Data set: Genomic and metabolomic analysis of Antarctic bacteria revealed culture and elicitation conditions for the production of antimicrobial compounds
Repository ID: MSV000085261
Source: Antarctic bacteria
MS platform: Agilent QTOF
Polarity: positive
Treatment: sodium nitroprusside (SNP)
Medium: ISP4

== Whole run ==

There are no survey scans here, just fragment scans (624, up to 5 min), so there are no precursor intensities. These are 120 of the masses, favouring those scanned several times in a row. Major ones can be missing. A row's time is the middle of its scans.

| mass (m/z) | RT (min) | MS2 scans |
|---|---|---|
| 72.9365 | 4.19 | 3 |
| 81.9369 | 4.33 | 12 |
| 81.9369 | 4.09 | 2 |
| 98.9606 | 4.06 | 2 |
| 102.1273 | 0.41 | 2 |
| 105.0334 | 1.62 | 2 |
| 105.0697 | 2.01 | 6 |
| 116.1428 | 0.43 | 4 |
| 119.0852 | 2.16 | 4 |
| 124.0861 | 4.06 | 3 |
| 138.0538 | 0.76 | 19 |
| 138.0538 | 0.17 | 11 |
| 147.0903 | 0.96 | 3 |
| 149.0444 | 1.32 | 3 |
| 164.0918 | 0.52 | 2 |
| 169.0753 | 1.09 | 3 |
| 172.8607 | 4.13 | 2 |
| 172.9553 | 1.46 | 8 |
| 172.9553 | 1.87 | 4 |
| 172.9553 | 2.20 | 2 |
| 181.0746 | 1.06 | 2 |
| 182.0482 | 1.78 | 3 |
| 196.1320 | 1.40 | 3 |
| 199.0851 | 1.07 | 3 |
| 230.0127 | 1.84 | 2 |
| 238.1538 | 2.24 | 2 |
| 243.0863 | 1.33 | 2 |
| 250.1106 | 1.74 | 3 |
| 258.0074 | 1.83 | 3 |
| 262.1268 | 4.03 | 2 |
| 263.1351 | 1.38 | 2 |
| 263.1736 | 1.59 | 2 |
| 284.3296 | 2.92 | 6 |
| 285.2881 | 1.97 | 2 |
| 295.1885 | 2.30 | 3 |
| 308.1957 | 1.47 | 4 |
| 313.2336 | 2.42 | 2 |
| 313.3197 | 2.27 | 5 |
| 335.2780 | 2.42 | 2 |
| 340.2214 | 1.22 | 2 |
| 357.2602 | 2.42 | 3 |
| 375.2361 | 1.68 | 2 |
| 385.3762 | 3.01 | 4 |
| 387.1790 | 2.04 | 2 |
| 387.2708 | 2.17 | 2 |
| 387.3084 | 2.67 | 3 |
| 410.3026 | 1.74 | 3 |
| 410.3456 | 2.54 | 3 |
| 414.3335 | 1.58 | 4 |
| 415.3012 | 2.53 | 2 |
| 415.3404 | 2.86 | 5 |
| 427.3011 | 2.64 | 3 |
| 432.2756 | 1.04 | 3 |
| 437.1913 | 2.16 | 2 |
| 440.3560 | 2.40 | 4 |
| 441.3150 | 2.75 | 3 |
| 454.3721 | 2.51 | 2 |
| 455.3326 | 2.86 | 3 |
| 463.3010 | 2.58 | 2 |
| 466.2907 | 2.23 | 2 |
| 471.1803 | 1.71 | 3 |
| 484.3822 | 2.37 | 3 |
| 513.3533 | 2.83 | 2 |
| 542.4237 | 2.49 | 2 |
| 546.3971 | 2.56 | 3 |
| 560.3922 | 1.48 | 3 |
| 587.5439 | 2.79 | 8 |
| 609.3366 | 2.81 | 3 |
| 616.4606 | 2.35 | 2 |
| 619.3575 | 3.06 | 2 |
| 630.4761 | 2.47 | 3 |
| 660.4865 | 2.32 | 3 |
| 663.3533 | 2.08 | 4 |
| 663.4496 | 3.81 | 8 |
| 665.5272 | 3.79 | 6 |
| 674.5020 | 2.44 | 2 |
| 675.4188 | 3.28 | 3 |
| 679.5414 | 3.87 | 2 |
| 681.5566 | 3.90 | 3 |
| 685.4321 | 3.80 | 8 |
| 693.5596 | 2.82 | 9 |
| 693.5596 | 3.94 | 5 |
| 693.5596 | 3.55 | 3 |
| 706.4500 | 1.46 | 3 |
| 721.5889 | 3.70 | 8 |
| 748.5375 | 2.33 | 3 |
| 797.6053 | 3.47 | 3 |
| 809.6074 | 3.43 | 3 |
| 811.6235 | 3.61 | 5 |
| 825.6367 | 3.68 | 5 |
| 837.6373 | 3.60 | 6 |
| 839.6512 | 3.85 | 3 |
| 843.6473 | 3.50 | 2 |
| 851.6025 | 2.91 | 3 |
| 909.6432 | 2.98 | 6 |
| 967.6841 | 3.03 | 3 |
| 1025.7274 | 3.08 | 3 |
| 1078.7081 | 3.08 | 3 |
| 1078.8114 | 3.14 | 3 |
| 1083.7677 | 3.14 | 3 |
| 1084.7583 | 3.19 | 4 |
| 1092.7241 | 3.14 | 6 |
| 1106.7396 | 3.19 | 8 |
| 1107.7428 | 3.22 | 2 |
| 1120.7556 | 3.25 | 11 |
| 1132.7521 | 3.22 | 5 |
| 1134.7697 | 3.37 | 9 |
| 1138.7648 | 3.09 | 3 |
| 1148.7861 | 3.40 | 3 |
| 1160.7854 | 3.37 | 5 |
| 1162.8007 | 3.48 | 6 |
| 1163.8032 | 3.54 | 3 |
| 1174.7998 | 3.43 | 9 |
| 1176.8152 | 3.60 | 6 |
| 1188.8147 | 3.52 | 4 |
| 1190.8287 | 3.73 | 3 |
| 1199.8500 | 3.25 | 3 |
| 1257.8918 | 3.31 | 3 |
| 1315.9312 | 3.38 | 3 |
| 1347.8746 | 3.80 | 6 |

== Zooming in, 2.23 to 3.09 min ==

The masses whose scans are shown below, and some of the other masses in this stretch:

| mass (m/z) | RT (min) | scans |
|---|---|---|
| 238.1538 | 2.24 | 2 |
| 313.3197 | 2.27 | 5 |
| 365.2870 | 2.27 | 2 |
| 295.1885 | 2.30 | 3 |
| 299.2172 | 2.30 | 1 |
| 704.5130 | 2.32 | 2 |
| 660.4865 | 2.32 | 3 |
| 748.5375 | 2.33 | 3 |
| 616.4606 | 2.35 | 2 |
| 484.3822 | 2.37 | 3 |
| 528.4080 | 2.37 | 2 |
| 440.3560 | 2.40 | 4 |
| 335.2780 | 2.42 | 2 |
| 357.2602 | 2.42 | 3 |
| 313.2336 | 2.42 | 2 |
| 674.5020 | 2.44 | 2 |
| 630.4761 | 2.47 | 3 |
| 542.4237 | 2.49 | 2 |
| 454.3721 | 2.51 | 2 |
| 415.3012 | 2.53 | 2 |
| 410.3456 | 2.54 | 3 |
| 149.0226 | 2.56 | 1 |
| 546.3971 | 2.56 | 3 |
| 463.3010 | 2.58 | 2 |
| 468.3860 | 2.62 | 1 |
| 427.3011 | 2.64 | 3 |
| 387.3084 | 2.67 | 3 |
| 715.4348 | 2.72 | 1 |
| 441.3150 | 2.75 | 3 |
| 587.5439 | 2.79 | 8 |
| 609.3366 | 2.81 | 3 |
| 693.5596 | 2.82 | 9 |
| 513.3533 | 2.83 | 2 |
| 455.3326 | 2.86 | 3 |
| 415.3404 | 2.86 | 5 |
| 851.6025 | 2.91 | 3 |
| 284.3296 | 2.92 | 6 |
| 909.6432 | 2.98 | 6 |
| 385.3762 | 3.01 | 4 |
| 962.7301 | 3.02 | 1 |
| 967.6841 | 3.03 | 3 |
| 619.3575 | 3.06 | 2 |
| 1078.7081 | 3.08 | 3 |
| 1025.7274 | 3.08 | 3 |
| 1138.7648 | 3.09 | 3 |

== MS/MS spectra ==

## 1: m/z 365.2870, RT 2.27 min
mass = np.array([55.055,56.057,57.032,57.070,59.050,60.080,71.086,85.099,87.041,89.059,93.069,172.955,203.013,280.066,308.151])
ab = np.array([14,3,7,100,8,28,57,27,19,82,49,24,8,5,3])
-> Likely formula C19H40O6 ([M+H]+, ion C19H41O6+). Confidence 0.93.
Fragment ions: m/z 55.055 C4H7+; m/z 57.032 C3H5O+; m/z 57.070 C4H9+; m/z 59.050 C3H7O+; m/z 71.086 C5H11+; m/z 85.099 C6H13+; m/z 89.059 C4H9O2+; m/z 93.069 C7H9+

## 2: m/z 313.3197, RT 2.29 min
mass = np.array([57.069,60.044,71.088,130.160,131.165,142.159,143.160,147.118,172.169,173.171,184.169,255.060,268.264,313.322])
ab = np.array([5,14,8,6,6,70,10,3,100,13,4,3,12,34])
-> Likely formula C19H40N2O ([M+H]+, ion C19H41N2O+). Confidence 0.96. Class: Carboxylic acids and derivatives.
Ranked candidates for C19H40N2O [M+H]+: CCCCCCCCNCCC(=O)NCCCCCCCC (in silico) (0.10); other (0.90)
Fragment ions: m/z 57.069 C4H9+; m/z 60.044 C2H6NO+; m/z 130.160 C8H20N+; m/z 142.159 C9H20N+; m/z 172.169 C10H22NO+; m/z 268.264 C17H34NO+ (C2H7N lost); m/z 313.322 C19H41N2O+ precursor

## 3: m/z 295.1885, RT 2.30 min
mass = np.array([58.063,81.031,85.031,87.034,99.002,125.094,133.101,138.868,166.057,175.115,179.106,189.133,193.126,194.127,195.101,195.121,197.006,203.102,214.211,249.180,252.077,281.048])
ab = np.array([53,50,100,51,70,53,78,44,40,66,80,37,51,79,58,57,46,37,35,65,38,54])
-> Ion formula probably C17H27O4+. Some main peaks are unassigned, so the spectrum may be mixed.

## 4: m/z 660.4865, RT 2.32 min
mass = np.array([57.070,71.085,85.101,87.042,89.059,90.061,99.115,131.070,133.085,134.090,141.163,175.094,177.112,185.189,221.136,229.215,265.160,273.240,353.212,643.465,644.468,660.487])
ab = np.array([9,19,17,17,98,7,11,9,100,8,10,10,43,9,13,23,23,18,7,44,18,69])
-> Likely formula C32H66O12 ([M+NH4]+, ion C32H70NO12+). Confidence 0.94. Class: Organooxygen compounds.
Ranked candidates for C32H66O12 [M+NH4]+: CCCCCCCCCCOCCOCCOCCOCCOCCOCCOCCOCCOCCOCCOCCO (0.44); other (0.56)
Fragment ions: m/z 57.070 C4H9+; m/z 71.085 C5H11+; m/z 85.101 C6H13+; m/z 89.059 C4H9O2+; m/z 99.115 C7H15+; m/z 131.070 C6H11O3+; m/z 133.085 C6H13O3+; m/z 141.163 C10H21+; m/z 175.094 C8H15O4+; m/z 177.112 C8H17O4+; m/z 185.189 C12H25O+; m/z 221.136 C10H21O5+; m/z 229.215 C14H29O2+; m/z 265.160 C19H21O+; m/z 273.240 C16H33O3+; m/z 353.212 C23H29O3+; m/z 643.465 C32H67O12+ (NH3 lost); m/z 660.487 C32H70NO12+ precursor

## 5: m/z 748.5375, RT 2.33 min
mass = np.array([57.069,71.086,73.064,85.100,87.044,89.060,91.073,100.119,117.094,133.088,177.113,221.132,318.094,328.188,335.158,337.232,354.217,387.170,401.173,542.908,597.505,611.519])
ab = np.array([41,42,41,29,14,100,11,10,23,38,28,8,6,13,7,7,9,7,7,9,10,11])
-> Composition C36H78NO14+; not identified further. Confidence 0.99. Class: Organooxygen compounds.
Fragment ions: m/z 57.069 C4H9+; m/z 71.086 C5H11+; m/z 73.064 C4H9O+; m/z 85.100 C6H13+; m/z 87.044 C4H7O2+; m/z 89.060 C4H9O2+; m/z 221.132 C17H17+; m/z 328.188 C20H26NO3+

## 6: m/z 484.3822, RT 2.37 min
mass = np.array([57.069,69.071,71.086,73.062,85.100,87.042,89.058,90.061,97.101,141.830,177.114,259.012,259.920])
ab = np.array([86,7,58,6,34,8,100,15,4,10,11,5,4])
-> Tentatively CCCCCCCCCCOCCOCCOCCOCCOCCOCCOCCO or a related isomer (C24H50O8, [M+NH4]+). Confidence 0.66.
Fragment ions: m/z 57.069 C4H9+; m/z 69.071 C5H9+; m/z 71.086 C5H11+; m/z 85.100 C6H13+; m/z 87.042 C4H7O2+; m/z 89.058 C4H9O2+; m/z 97.101 C7H13+

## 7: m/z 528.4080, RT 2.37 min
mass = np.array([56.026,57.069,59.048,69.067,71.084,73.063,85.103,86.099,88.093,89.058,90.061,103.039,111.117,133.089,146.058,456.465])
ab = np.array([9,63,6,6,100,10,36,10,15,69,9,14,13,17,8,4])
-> Likely formula C26H54O9 ([M+NH4]+, ion C26H58NO9+). Confidence 0.94.
Ranked candidates for C26H54O9 [M+NH4]+: CCCCCCCCCCOCCOCCOCCOCCOCCOCCOCCOCCO (0.51); other (0.49)
Fragment ions: m/z 57.069 C4H9+; m/z 59.048 C3H7O+; m/z 71.084 C5H11+; m/z 73.063 C4H9O+; m/z 89.058 C4H9O2+; m/z 103.039 C4H7O3+; m/z 111.117 C8H15+

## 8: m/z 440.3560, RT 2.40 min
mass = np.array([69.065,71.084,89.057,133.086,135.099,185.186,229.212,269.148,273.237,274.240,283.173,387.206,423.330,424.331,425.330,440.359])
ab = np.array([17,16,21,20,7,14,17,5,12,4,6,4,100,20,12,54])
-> Likely formula C22H46O7 ([M+NH4]+, ion C22H50NO7+). A better scan would help confirm this. Confidence 0.93.
Ranked candidates for C22H46O7 [M+NH4]+: CCCCCCCCCCOCCOCCOCCOCCOCCOCCO (0.41); CC(C)CCCCCCCOCCOCCOCCOCCOCCOCCO (0.05); other (0.54)
Fragment ions: m/z 71.084 C5H11+; m/z 133.086 C6H13O3+; m/z 283.173 C12H27O7+; m/z 423.330 C22H47O7+ (NH3 lost); m/z 440.359 C22H50NO7+ precursor

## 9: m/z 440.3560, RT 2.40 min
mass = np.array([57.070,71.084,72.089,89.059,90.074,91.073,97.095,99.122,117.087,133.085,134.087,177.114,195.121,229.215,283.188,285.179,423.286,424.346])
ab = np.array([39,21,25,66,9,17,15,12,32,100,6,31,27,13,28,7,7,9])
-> Ion formula probably C22H50NO7+. Confidence 0.77.
Fragment ions: m/z 57.070 C4H9+; m/z 71.084 C5H11+; m/z 89.059 C4H9O2+; m/z 133.085 C6H13O3+; m/z 195.121 C8H19O5+; m/z 229.215 C14H29O2+

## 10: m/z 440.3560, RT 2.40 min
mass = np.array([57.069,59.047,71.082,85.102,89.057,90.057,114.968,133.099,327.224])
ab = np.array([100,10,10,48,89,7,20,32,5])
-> Tentatively CCCCCCCCCCOCCOCCOCCOCCOCCOCCO or a related isomer (C22H46O7, [M+NH4]+). A better scan would help confirm this. Confidence 0.64.
Fragment ions: m/z 57.069 C4H9+; m/z 85.102 C6H13+; m/z 133.099 C10H13+

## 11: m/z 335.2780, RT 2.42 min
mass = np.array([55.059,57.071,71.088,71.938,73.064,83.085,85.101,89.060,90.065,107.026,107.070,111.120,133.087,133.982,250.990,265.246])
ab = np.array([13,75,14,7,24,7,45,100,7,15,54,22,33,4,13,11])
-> Tentatively 2-[2-[2-(2-decoxyethoxy)ethoxy]ethoxy]ethanol, CCCCCCCCCCOCCOCCOCCOCCO or a related isomer (C18H38O5, [M+H]+). Confidence 0.66.
Fragment ions: m/z 57.071 C4H9+; m/z 73.064 C4H9O+; m/z 83.085 C6H11+; m/z 85.101 C6H13+; m/z 107.070 C4H11O3+

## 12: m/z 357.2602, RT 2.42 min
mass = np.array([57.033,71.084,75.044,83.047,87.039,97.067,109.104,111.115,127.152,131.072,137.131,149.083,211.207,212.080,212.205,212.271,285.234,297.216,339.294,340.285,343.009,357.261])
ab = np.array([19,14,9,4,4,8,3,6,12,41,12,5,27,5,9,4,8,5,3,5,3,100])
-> Elutes with scan 11, and the two masses fit one molecule, C18H38O5, as [M+H]+ there and [M+Na]+ here. Without that clue: Ion formula probably C20H37O5+. A better scan would help confirm this.

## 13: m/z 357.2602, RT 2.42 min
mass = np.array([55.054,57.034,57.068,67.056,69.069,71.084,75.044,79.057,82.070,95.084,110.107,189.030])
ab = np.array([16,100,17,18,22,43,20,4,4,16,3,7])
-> Elutes with scan 11, and together they fit one molecule, C18H38O5, as [M+H]+ there and [M+Na]+ here. From this scan alone: Ion formula probably C20H37O5+. A better scan would help confirm this. Confidence 0.67.
Fragment ions: m/z 55.054 C4H7+; m/z 57.034 C3H5O+; m/z 67.056 C5H7+; m/z 69.069 C5H9+; m/z 71.084 C5H11+; m/z 75.044 C3H7O2+; m/z 95.084 C7H11+

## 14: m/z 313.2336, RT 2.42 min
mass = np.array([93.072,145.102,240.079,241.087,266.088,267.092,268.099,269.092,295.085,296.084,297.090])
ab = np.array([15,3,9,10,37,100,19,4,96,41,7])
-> Composition C16H34NaO4+; not identified further. Another ion of the same compound would help confirm this. Some main peaks are unassigned, so the spectrum may be mixed.

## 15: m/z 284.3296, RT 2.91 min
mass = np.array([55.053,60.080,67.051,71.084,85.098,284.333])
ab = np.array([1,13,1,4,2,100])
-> Composition C19H42N+; not identified further. Confidence 1.00.
Fragment ions: m/z 55.053 C4H7+; m/z 60.080 C3H10N+; m/z 71.084 C5H11+; m/z 284.333 C19H42N+ precursor

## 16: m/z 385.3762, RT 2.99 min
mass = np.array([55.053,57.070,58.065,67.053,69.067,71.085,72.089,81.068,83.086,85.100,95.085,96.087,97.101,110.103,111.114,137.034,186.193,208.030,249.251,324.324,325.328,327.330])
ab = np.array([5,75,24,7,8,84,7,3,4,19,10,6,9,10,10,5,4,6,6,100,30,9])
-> Ion formula probably C23H49N2O2+. A better scan would help confirm this. Confidence 0.71.
Ranked candidates for C23H48N2O2 [M+H]+: N,N-dimethyl-3-(octadecanoylamino)propan-1-amine oxide, CCCCCCCCCCCCCCCCCC(=O)NCCC[N+](C)(C)[O-] (0.31); other (0.69)
Fragment ions: m/z 55.053 C4H7+; m/z 57.070 C4H9+; m/z 58.065 C3H8N+; m/z 67.053 C5H7+; m/z 71.085 C5H11+; m/z 83.086 C6H11+; m/z 85.100 C6H13+; m/z 95.085 C7H11+; m/z 97.101 C7H13+; m/z 324.324 C21H42NO+ (C2H7NO lost)

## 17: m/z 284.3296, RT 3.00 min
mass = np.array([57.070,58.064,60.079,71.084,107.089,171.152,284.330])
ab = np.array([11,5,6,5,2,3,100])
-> [M]+ of C19H42N; probably cetrimonium, CCCCCCCCCCCCCCCC[N+](C)(C)C or a near isomer. Confidence 0.74.
Fragment ions: m/z 57.070 C4H9+; m/z 58.064 C3H8N+; m/z 60.079 C3H10N+; m/z 71.084 C5H11+; m/z 284.330 C19H42N+ precursor

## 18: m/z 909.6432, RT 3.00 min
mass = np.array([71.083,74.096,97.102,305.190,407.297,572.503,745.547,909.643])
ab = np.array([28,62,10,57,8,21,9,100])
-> Small ions: 97.102 C7H13+, 74.096 C4H12N+.

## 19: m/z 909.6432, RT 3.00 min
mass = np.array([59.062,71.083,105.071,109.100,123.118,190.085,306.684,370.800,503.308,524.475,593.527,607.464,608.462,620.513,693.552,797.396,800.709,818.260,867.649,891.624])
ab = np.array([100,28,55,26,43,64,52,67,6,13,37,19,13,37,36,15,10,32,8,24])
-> Small ions: 123.118 C9H15+, 59.062 C2H7N2+.

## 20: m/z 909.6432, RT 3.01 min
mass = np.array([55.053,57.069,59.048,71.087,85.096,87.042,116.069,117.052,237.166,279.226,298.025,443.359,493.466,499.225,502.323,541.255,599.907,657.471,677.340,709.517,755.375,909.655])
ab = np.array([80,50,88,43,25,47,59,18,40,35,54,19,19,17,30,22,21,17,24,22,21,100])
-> Small ions: 116.069 C5H10NO2+, 59.048 C3H7O+, 57.069 C4H9+, 55.053 C4H7+.

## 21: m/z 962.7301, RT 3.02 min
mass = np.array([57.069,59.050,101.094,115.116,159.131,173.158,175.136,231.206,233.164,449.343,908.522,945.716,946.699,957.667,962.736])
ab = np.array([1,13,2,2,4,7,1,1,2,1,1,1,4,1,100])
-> Small ions: 59.050 C3H7O+, 57.069 C4H9+.

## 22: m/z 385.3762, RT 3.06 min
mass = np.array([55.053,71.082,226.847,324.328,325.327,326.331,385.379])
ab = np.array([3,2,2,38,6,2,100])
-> Likely formula C23H48N2O2 ([M+H]+, ion C23H49N2O2+). Confidence 0.71.
Ranked candidates for C23H48N2O2 [M+H]+: N,N-dimethyl-3-(octadecanoylamino)propan-1-amine oxide, CCCCCCCCCCCCCCCCCC(=O)NCCC[N+](C)(C)[O-] (0.49); other (0.51)
Fragment ions: m/z 55.053 C4H7+; m/z 324.328 C21H42NO+ (C2H7NO lost); m/z 385.379 C23H49N2O2+ precursor

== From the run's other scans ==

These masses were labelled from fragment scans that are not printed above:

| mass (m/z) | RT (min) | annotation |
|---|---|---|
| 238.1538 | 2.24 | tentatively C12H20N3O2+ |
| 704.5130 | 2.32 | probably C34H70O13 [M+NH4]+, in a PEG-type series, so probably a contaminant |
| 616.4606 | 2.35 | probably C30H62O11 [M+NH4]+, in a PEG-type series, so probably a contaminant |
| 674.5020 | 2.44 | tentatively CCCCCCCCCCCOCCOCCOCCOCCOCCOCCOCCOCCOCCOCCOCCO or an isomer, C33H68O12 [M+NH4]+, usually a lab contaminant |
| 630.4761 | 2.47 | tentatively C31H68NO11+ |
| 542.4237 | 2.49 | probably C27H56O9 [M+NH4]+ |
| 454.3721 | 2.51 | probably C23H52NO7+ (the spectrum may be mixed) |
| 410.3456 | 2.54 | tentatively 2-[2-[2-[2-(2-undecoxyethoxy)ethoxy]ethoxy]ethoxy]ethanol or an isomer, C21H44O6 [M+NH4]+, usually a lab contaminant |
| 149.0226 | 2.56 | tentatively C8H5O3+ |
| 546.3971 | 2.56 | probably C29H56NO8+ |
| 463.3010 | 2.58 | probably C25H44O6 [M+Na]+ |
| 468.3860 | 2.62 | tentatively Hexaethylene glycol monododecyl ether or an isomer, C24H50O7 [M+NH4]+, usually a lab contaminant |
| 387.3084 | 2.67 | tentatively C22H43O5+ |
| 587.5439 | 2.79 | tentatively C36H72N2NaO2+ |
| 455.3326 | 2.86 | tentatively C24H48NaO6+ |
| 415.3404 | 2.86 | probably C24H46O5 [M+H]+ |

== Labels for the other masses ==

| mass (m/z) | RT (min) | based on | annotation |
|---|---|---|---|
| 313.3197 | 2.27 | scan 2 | probably C19H40N2O [M+H]+ |
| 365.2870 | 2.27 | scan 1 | probably C19H40O6 [M+H]+ |
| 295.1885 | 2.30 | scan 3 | tentatively C17H27O4+ (the spectrum may be mixed) |
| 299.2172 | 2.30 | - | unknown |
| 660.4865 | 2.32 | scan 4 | probably C32H66O12 [M+NH4]+, in a PEG-type series, so probably a contaminant |
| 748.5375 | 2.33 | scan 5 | C36H78NO14+, in a PEG-type series, so probably a contaminant |
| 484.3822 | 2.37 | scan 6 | tentatively CCCCCCCCCCOCCOCCOCCOCCOCCOCCOCCO or an isomer, C24H50O8 [M+NH4]+, usually a lab contaminant |
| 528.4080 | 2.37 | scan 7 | probably C26H54O9 [M+NH4]+, in a PEG-type series, so probably a contaminant |
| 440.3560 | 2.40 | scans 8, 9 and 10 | tentatively CCCCCCCCCCOCCOCCOCCOCCOCCOCCO or an isomer, C22H46O7 [M+NH4]+, usually a lab contaminant |
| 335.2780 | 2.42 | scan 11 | tentatively 2-[2-[2-(2-decoxyethoxy)ethoxy]ethoxy]ethanol or an isomer, C18H38O5 [M+H]+, usually a lab contaminant |
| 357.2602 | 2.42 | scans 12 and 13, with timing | tentatively C20H37O5+, though it may just be [M+Na]+ of the molecule that gives 335.2780 (C18H38O5), usually a lab contaminant |
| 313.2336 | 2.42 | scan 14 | probably C16H34NaO4+ (the spectrum may be mixed) |
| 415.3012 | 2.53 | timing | probably [M+Na]+ of the molecule that gives 410.3456 (C21H44O6), usually a lab contaminant |
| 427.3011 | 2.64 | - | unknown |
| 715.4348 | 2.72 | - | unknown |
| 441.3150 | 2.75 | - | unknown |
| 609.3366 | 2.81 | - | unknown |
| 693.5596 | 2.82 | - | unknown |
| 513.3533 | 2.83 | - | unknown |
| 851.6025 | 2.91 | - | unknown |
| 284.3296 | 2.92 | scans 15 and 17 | likely cetrimonium or an isomer, C19H42N [M]+, usually a lab contaminant |
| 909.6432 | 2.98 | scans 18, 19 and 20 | unknown |
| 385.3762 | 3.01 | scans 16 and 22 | probably C23H48N2O2 [M+H]+ |
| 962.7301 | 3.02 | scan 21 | unknown |
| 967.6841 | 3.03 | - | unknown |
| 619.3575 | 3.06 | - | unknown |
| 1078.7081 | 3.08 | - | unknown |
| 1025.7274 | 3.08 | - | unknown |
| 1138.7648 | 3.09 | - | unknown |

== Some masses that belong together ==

- At 2.54 min, 2 masses probably come from one molecule, tentatively 2-[2-[2-[2-(2-undecoxyethoxy)ethoxy]ethoxy]ethoxy]ethanol or an isomer (C21H44O6), usually a lab contaminant: 410.3456 [M+NH4]+ and 415.3012 [M+Na]+.